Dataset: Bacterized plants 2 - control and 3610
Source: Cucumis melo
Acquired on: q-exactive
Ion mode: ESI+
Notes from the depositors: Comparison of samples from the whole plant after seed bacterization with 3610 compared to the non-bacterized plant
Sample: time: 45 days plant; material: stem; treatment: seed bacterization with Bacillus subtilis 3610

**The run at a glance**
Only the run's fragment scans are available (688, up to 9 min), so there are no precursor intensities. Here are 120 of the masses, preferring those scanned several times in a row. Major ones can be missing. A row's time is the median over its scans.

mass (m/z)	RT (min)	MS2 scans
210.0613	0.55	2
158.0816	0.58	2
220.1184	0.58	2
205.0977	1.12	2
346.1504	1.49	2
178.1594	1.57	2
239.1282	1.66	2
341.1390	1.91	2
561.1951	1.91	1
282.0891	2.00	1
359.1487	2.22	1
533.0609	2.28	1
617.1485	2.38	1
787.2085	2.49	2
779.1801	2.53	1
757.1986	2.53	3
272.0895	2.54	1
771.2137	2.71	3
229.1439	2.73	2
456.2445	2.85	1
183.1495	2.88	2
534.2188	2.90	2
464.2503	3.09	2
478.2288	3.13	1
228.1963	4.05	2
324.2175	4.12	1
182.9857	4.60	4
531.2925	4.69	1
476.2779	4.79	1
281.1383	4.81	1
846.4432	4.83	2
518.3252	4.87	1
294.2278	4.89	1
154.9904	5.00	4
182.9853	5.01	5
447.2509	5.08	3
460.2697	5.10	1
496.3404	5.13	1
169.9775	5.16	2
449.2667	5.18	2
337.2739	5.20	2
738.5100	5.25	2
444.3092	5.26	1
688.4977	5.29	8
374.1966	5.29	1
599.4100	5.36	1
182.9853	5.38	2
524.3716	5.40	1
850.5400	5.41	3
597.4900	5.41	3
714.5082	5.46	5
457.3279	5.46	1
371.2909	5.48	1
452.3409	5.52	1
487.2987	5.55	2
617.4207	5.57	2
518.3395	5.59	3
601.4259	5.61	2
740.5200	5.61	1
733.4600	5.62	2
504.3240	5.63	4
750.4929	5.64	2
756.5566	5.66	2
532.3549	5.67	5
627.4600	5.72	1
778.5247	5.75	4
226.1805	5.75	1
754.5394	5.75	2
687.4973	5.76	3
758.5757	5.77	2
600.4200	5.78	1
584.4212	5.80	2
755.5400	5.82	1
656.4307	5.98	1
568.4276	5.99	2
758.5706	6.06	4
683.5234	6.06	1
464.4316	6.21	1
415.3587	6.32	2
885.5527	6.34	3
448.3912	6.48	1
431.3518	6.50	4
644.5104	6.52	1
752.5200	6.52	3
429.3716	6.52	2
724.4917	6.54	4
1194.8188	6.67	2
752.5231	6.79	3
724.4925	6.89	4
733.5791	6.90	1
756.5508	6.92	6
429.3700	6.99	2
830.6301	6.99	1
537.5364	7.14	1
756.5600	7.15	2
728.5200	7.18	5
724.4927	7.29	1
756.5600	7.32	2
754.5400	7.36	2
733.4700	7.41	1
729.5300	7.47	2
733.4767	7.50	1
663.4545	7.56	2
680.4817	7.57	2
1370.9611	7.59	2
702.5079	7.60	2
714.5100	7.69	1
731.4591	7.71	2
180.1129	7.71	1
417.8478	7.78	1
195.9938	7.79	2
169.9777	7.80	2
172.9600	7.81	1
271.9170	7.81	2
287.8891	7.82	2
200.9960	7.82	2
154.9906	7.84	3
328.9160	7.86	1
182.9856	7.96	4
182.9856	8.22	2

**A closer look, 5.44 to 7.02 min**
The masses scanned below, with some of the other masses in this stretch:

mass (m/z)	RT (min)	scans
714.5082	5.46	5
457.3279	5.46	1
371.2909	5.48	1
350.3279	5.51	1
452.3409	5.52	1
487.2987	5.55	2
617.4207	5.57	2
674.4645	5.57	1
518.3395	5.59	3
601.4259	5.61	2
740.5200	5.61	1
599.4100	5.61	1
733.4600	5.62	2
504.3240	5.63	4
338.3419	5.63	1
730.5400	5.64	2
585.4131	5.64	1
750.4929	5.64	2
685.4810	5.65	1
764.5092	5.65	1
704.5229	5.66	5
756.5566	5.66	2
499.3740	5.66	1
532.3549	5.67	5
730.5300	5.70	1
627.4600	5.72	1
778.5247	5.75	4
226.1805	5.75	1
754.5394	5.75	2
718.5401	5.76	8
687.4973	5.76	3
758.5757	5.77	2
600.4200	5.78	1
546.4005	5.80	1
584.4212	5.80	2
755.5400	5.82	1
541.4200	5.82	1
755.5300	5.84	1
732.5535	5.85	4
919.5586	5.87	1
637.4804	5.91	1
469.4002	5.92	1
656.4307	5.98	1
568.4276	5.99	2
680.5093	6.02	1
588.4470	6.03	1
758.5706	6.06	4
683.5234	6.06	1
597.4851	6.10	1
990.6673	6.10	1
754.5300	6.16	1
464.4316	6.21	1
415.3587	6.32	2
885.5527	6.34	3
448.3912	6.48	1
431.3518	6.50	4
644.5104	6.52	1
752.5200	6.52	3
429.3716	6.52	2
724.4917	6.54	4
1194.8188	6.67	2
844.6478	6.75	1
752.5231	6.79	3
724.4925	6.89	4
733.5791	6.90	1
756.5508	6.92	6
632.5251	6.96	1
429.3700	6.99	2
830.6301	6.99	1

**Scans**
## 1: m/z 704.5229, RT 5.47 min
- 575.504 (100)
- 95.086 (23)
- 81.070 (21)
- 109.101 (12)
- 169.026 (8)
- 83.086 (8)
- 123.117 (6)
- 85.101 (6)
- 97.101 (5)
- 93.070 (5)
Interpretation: The ion is C38H75NO8P+. Likely class: Glycerophospholipids.
Assigned peaks: 81.070 = C6H9+; 83.086 = C6H11+; 85.101 = C6H13+; 93.070 = C7H9+; 95.086 = C7H11+; 97.101 = C7H13+; 109.101 = C8H13+; 123.117 = C9H15+; 169.026 = C4H10O5P+; 575.504 = C37H67O4+

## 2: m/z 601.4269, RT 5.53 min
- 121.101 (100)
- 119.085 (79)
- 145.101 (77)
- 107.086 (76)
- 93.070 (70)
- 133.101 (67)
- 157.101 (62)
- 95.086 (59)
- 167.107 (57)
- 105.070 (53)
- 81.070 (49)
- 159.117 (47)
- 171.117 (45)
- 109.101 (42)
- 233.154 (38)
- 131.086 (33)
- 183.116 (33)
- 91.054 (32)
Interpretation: The ion is C40H57O4+. Likely class: Prenol lipids.
Assigned peaks: 81.070 = C6H9+; 91.054 = C7H7+; 93.070 = C7H9+; 95.086 = C7H11+; 105.070 = C8H9+; 107.086 = C8H11+; 109.101 = C8H13+; 119.085 = C9H11+; 121.101 = C9H13+; 131.086 = C10H11+; 133.101 = C10H13+; 145.101 = C11H13+; 157.101 = C12H13+; 159.117 = C12H15+; 167.107 = C10H15O2+; 171.117 = C13H15+; 183.116 = C14H15+; 233.154 = C15H21O2+

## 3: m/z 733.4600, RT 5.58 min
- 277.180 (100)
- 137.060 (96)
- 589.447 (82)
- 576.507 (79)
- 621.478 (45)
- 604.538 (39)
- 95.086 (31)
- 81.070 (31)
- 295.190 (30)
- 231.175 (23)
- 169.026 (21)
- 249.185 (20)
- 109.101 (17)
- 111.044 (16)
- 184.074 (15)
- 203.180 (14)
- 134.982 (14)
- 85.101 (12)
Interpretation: Small ions: 111.044 C6H7O2+, 109.101 C8H13+, 95.086 C7H11+, 85.101 C6H13+, 81.070 C6H9+.

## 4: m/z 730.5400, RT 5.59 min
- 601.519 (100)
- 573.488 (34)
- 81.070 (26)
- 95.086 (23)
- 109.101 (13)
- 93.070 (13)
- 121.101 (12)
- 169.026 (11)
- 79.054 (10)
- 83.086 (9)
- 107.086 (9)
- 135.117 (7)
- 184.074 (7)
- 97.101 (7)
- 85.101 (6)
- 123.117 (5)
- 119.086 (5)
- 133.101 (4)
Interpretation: Ion formula probably C40H77NO8P+.
Assigned peaks: 79.054 = C6H7+; 81.070 = C6H9+; 83.086 = C6H11+; 85.101 = C6H13+; 93.070 = C7H9+; 95.086 = C7H11+; 97.101 = C7H13+; 107.086 = C8H11+; 109.101 = C8H13+; 119.086 = C9H11+; 121.101 = C9H13+; 123.117 = C9H15+; 133.101 = C10H13+; 135.117 = C10H15+; 169.026 = C4H10O5P+; 184.074 = C5H15NO4P+; 573.488 = C37H65O4+; 601.519 = C39H69O4+

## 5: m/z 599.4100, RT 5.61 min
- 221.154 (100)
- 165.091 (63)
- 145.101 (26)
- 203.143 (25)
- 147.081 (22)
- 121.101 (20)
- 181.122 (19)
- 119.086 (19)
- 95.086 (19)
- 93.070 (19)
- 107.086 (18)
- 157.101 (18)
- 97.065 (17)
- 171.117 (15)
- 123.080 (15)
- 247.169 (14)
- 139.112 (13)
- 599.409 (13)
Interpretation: Ion formula probably C40H55O4+.
Assigned peaks: 93.070 = C7H9+; 95.086 = C7H11+; 97.065 = C6H9O+; 107.086 = C8H11+; 119.086 = C9H11+; 121.101 = C9H13+; 123.080 = C8H11O+; 139.112 = C9H15O+; 145.101 = C11H13+; 147.081 = C10H11O+; 157.101 = C12H13+; 165.091 = C10H13O2+; 171.117 = C13H15+; 181.122 = C11H17O2+; 203.143 = C14H19O+; 221.154 = C14H21O2+; 247.169 = C16H23O2+; 599.409 = C40H55O4+ (precursor)

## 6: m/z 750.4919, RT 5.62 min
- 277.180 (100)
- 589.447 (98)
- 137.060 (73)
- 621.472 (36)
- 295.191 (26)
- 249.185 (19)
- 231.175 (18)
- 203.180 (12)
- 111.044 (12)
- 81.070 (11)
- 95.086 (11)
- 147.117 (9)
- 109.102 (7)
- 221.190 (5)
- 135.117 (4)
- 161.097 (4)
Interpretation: Small ions: 147.117 C11H15+, 111.044 C6H7O2+, 109.102 C8H13+, 95.086 C7H11+, 81.070 C6H9+. Formula candidates: C38H73NO11P+ 0.35.

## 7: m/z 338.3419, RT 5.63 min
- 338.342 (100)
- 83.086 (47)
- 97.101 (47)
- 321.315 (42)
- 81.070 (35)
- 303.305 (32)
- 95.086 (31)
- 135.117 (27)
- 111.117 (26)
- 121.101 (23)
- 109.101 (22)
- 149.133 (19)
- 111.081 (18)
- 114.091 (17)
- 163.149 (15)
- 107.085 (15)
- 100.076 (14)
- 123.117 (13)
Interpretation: Likely formula C22H43NO ([M+H]+, ion C22H44NO+). Likely class: Fatty Acyls.
Assigned peaks: 81.070 = C6H9+; 83.086 = C6H11+; 95.086 = C7H11+; 97.101 = C7H13+; 100.076 = C5H10NO+; 107.085 = C8H11+; 109.101 = C8H13+; 111.081 = C7H11O+; 111.117 = C8H15+; 114.091 = C6H12NO+; 121.101 = C9H13+; 123.117 = C9H15+; 135.117 = C10H15+; 149.133 = C11H17+; 163.149 = C12H19+; 303.305 = C22H39+ loss of H2O + NH3; 321.315 = C22H41O+ loss of NH3; 338.342 = C22H44NO+ (precursor)

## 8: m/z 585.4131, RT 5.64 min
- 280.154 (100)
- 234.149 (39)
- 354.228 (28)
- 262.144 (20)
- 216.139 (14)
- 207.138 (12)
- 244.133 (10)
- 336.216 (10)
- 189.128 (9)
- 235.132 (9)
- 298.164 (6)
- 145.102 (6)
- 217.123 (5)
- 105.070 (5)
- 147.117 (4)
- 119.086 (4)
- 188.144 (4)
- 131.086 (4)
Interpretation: Small ions: 145.102 C11H13+. Formula candidates: C31H57N2O8+ 0.19.

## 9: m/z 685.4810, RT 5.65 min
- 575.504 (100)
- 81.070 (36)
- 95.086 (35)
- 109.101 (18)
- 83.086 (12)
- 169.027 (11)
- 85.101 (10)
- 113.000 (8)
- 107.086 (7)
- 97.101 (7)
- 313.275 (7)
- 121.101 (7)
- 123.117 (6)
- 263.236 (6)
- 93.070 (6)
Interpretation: Ion formula probably C38H70O8P+. This ion alone may not settle the call.
Assigned peaks: 81.070 = C6H9+; 83.086 = C6H11+; 85.101 = C6H13+; 93.070 = C7H9+; 95.086 = C7H11+; 97.101 = C7H13+; 107.086 = C8H11+; 109.101 = C8H13+; 113.000 = CH6O4P+; 121.101 = C9H13+; 123.117 = C9H15+; 169.027 = C4H10O5P+; 263.236 = C18H31O+; 313.275 = C19H37O3+; 575.504 = C37H67O4+ loss of CH3O4P

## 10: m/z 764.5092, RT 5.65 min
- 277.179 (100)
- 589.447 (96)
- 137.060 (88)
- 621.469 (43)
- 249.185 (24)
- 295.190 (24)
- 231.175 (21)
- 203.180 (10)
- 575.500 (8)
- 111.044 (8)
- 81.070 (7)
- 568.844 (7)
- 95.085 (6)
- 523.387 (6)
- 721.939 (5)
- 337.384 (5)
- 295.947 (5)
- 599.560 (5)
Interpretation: Small ions: 111.044 C6H7O2+, 95.085 C7H11+, 81.070 C6H9+.

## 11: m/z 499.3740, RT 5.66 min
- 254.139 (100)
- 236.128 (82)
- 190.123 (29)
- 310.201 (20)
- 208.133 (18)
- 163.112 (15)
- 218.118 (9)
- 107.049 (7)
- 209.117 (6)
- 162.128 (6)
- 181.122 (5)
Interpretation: Ion formula probably C27H51N2O6+.
Assigned peaks: 107.049 = C7H7O+; 162.128 = C11H16N+; 163.112 = C11H15O+; 181.122 = C11H17O2+; 190.123 = C12H16NO+; 208.133 = C12H18NO2+; 209.117 = C12H17O3+; 218.118 = C13H16NO2+; 236.128 = C13H18NO3+; 254.139 = C13H20NO4+; 310.201 = C17H28NO4+ loss of C10H23NO2

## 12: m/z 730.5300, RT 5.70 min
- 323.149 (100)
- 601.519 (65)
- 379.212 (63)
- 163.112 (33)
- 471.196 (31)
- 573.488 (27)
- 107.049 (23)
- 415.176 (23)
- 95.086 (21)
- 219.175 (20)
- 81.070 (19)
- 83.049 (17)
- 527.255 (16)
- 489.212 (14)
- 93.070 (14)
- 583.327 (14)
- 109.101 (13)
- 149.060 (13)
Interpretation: Ion formula probably C40H75NO8P+. What was isolated is the M+2 isotope of that ion.

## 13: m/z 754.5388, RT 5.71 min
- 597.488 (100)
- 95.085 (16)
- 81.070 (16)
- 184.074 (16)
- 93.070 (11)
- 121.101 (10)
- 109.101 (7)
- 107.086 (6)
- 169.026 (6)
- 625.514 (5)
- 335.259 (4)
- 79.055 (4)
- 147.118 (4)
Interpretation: Likely the lipid PA 39:5 (C42H73O8P, [M+NH4]+).
Assigned peaks: 79.055 = C6H7+; 81.070 = C6H9+; 93.070 = C7H9+; 95.085 = C7H11+; 107.086 = C8H11+; 109.101 = C8H13+; 121.101 = C9H13+; 147.118 = C11H15+; 169.026 = C4H10O5P+; 184.074 = C5H15NO4P+; 335.259 = C21H35O3+

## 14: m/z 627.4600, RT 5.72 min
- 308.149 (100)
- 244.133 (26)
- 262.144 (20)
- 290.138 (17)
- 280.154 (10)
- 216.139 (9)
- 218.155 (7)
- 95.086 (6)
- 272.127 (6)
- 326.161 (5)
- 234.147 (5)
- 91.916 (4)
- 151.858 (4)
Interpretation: Small ions: 95.086 C7H11+. Formula candidates: C34H63N2O8+ 0.22.

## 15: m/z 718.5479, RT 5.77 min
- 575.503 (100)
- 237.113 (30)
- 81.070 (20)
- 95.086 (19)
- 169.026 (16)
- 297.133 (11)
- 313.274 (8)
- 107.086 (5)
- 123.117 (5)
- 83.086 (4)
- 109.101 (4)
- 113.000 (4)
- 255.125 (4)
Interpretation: Small ions: 107.086 C8H11+, 95.086 C7H11+, 81.070 C6H9+.

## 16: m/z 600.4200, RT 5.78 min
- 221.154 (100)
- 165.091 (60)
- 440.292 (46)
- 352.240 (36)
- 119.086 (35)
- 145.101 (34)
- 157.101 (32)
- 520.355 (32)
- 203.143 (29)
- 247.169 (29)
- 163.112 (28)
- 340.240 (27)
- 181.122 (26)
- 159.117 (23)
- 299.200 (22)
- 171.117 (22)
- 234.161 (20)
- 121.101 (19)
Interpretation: Small ions: 171.117 C13H15+, 163.112 C11H15O+, 159.117 C12H15+, 157.101 C12H13+, 145.101 C11H13+, 121.101 C9H13+, 119.086 C9H11+.

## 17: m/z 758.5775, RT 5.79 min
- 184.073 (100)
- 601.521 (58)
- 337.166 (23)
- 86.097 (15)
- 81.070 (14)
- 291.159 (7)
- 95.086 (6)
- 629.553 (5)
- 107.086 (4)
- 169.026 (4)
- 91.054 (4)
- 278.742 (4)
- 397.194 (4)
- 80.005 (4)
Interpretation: Small ions: 95.086 C7H11+, 86.097 C5H12N+, 81.070 C6H9+.

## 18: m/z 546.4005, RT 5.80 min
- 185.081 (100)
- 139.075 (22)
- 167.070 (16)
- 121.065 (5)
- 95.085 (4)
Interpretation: Formula candidates: C29H56NO8+ 0.85. Under C29H56NO8+: assigned product ions: 185.081 C9H13O4+, 167.070 C9H11O3+, 139.075 C8H11O2+, 121.065 C8H9O+, 95.085 C7H11+.

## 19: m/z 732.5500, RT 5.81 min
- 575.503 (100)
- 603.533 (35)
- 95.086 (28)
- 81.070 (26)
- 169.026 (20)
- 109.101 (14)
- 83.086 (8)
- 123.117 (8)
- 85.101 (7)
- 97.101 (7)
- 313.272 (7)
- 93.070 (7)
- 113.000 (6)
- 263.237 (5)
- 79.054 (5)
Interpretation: Small ions: 123.117 C9H15+, 109.101 C8H13+, 97.101 C7H13+, 95.086 C7H11+, 93.070 C7H9+, 85.101 C6H13+, 83.086 C6H11+, 81.070 C6H9+.

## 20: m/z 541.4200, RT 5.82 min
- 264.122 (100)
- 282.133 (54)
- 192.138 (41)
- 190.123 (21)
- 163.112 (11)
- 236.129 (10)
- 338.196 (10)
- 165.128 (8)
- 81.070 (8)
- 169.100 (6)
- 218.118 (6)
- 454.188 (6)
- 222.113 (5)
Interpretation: Small ions: 163.112 C11H15O+, 81.070 C6H9+.

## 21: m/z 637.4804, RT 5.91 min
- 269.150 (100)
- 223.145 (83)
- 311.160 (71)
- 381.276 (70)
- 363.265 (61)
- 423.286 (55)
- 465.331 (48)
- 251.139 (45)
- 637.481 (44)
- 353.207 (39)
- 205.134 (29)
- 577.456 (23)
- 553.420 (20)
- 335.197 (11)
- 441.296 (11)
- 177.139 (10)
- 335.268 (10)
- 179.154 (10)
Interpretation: Formula candidates: C36H65N2O7+ 0.39.

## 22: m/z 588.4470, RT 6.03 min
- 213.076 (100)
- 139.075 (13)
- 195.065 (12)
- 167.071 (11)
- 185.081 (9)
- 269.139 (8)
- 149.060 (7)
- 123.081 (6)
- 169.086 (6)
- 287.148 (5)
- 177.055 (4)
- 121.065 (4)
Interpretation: Likely formula C32H58O8 ([M+NH4]+, ion C32H62NO8+). Likely class: Carboxylic acids and derivatives.
Ranked candidates for C32H58O8 [M+NH4]+: tris(2-ethylhexyl) 2-acetyloxypropane-1,2,3-tricarboxylate, CCCCC(CC)COC(=O)CC(CC(=O)OCC(CC)CCCC)(OC(C)=O)C(=O)OCC(CC)CCCC (0.27); none of these (0.73)
Assigned peaks: 121.065 = C8H9O+; 123.081 = C8H11O+; 139.075 = C8H11O2+; 149.060 = C9H9O2+; 167.071 = C9H11O3+; 169.086 = C9H13O3+; 177.055 = C10H9O3+; 185.081 = C9H13O4+; 195.065 = C10H11O4+; 213.076 = C10H13O5+; 269.139 = C14H21O5+; 287.148 = C14H23O6+

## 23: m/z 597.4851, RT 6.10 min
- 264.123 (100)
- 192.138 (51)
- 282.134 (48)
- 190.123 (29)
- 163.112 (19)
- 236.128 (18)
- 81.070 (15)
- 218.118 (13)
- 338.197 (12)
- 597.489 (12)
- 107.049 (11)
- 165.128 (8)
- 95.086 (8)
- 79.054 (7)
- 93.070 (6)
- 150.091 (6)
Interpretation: Formula candidates: C34H65N2O6+ 0.55. Under C34H65N2O6+: peaks explained: 282.134 C14H20NO5+, 264.123 C14H18NO4+, 236.128 C13H18NO3+, 218.118 C13H16NO2+, 192.138 C12H18NO+, 190.123 C12H16NO+, 165.128 C11H17O+, 163.112 C11H15O+, 150.091 C9H12NO+, 107.049 C7H7O+, 95.086 C7H11+, 93.070 C7H9+, 81.070 C6H9+, 79.054 C6H7+.

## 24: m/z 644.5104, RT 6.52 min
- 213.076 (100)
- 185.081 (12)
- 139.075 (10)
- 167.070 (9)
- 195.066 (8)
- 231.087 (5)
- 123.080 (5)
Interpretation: Likely formula C36H66O8 ([M+NH4]+, ion C36H70NO8+).
Assigned peaks: 123.080 = C8H11O+; 139.075 = C8H11O2+; 167.070 = C9H11O3+; 185.081 = C9H13O4+; 195.066 = C10H11O4+; 213.076 = C10H13O5+; 231.087 = C10H15O6+

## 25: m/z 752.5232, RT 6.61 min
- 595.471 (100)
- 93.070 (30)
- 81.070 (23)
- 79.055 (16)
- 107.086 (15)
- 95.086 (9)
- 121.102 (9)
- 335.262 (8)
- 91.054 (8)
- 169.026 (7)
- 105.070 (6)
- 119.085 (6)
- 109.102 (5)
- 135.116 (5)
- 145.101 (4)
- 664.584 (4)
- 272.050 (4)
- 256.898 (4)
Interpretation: [M+NH4]+ of C42H71O8P; a weak lead is CCC=CCC=CCC=CCC=CCCCCC(=O)OC(COC(=O)CCCCCCCC=CCC=CCCCCCC)COP(=O)(O)OCC or something close to it.
Assigned peaks: 79.055 = C6H7+; 81.070 = C6H9+; 91.054 = C7H7+; 93.070 = C7H9+; 95.086 = C7H11+; 105.070 = C8H9+; 107.086 = C8H11+; 109.102 = C8H13+; 119.085 = C9H11+; 121.102 = C9H13+; 135.116 = C10H15+; 145.101 = C11H13+; 169.026 = C4H10O5P+

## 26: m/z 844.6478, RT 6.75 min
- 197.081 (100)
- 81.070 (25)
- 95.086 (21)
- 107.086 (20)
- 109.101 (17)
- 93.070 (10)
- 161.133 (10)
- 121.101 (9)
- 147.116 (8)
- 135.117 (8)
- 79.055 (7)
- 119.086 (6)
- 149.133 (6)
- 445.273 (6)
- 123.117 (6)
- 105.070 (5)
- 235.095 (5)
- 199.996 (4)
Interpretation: Small ions: 161.133 C12H17+, 149.133 C11H17+, 147.116 C11H15+, 135.117 C10H15+, 123.117 C9H15+, 121.101 C9H13+, 119.086 C9H11+, 109.101 C8H13+, 107.086 C8H11+, 105.070 C8H9+, 95.086 C7H11+, 93.070 C7H9+, 81.070 C6H9+, 79.055 C6H7+.

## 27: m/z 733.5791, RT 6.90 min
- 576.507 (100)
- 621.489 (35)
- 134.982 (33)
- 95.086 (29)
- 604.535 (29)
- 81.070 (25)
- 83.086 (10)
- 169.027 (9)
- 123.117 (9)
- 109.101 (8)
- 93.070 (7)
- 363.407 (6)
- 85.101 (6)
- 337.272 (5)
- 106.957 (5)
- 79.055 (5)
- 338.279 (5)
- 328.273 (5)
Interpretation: Mass differences fit C5H7NO3 to 604.535. Small ions: 123.117 C9H15+, 109.101 C8H13+, 95.086 C7H11+, 93.070 C7H9+, 85.101 C6H13+, 83.086 C6H11+, 81.070 C6H9+, 79.055 C6H7+.

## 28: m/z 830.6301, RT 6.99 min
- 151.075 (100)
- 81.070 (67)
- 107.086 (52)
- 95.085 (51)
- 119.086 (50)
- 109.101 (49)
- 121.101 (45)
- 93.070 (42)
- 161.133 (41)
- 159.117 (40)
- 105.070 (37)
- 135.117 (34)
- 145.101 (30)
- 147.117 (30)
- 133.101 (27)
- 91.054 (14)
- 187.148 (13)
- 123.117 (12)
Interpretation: Small ions: 161.133 C12H17+, 159.117 C12H15+, 147.117 C11H15+, 145.101 C11H13+, 135.117 C10H15+, 133.101 C10H13+, 123.117 C9H15+, 121.101 C9H13+, 119.086 C9H11+, 109.101 C8H13+, 107.086 C8H11+, 105.070 C8H9+, 95.085 C7H11+, 93.070 C7H9+, 91.054 C7H7+, 81.070 C6H9+.

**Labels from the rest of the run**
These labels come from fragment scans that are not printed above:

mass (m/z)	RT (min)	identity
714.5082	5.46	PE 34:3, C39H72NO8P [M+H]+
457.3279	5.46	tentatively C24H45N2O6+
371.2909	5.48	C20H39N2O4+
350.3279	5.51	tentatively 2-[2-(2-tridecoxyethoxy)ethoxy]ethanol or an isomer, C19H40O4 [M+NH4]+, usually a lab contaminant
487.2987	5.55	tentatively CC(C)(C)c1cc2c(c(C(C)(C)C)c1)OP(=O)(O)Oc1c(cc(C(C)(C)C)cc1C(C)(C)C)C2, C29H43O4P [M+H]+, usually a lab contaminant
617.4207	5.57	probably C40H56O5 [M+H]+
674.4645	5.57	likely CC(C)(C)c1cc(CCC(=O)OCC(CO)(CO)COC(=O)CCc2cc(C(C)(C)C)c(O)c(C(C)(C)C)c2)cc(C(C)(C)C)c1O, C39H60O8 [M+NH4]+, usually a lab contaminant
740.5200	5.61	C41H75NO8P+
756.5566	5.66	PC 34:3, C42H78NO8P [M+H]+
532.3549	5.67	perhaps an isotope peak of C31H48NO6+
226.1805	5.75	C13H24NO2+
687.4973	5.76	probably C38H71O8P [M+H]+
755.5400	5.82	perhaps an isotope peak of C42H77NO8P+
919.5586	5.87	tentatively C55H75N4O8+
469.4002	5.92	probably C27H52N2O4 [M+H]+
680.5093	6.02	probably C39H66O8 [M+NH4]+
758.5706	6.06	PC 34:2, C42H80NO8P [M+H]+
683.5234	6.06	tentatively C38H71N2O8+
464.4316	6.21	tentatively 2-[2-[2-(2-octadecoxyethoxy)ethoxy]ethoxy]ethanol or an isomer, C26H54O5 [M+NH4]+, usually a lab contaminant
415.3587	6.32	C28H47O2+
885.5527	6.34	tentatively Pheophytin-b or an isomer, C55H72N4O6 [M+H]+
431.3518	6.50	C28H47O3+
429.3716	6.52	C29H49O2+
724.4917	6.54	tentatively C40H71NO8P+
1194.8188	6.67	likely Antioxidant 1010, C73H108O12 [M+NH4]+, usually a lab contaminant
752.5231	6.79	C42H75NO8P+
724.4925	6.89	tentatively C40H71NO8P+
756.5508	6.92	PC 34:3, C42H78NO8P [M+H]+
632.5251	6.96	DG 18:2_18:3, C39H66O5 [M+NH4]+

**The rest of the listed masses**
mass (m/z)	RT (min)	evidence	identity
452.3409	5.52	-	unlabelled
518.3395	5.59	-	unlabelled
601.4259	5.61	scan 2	C40H57O4+
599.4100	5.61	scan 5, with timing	probably [M+H-H2O]+ of the molecule that gives 617.4207 (C40H56O5)
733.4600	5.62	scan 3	unlabelled
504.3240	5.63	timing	probably [M+NH4]+ of the molecule that gives 487.2987 (C29H43O4P), usually a lab contaminant
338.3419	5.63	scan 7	probably C22H43NO [M+H]+
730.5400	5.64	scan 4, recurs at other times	tentatively C40H77NO8P+ (perhaps background, or a peak's tail)
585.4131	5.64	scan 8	unlabelled
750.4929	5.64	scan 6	unlabelled
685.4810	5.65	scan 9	tentatively C38H70O8P+
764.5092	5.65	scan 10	unlabelled
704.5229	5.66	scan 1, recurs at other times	C38H75NO8P+ (perhaps background, or a peak's tail)
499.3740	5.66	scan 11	tentatively C27H51N2O6+
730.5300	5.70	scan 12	perhaps an isotope peak of C40H75NO8P+
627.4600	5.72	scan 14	unlabelled
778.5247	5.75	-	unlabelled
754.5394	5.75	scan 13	likely PA 39:5, C42H73O8P [M+NH4]+
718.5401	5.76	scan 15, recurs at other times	unlabelled (perhaps background, or a peak's tail)
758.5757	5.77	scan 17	unlabelled
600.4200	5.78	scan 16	unlabelled
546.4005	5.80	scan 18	unlabelled
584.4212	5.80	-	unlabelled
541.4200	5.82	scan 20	unlabelled
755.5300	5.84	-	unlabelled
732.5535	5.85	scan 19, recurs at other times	unlabelled (perhaps background, or a peak's tail)
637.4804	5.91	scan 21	unlabelled
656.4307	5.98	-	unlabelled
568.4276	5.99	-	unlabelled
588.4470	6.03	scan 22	probably C32H58O8 [M+NH4]+
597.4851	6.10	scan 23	unlabelled
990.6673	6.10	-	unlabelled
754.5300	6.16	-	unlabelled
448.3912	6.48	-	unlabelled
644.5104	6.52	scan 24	probably C36H66O8 [M+NH4]+
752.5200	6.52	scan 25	tentatively CCC=CCC=CCC=CCC=CCCCCC(=O)OC(COC(=O)CCCCCCCC=CCC=CCCCCCC)COP(=O)(O)OCC or an isomer, C42H71O8P [M+NH4]+
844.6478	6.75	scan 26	unlabelled
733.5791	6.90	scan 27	unlabelled
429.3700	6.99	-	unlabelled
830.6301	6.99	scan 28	unlabelled

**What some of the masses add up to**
- At 5.55 min, 2 masses probably come from one molecule, tentatively CC(C)(C)c1cc2c(c(C(C)(C)C)c1)OP(=O)(O)Oc1c(cc(C(C)(C)C)cc1C(C)(C)C)C2 (C29H43O4P), usually a lab contaminant: 487.2987 [M+H]+ and 504.3240 [M+NH4]+.
- At 5.57 min, 2 masses probably come from one molecule, C40H56O5: 617.4207 [M+H]+ and 599.4100 [M+H-H2O]+.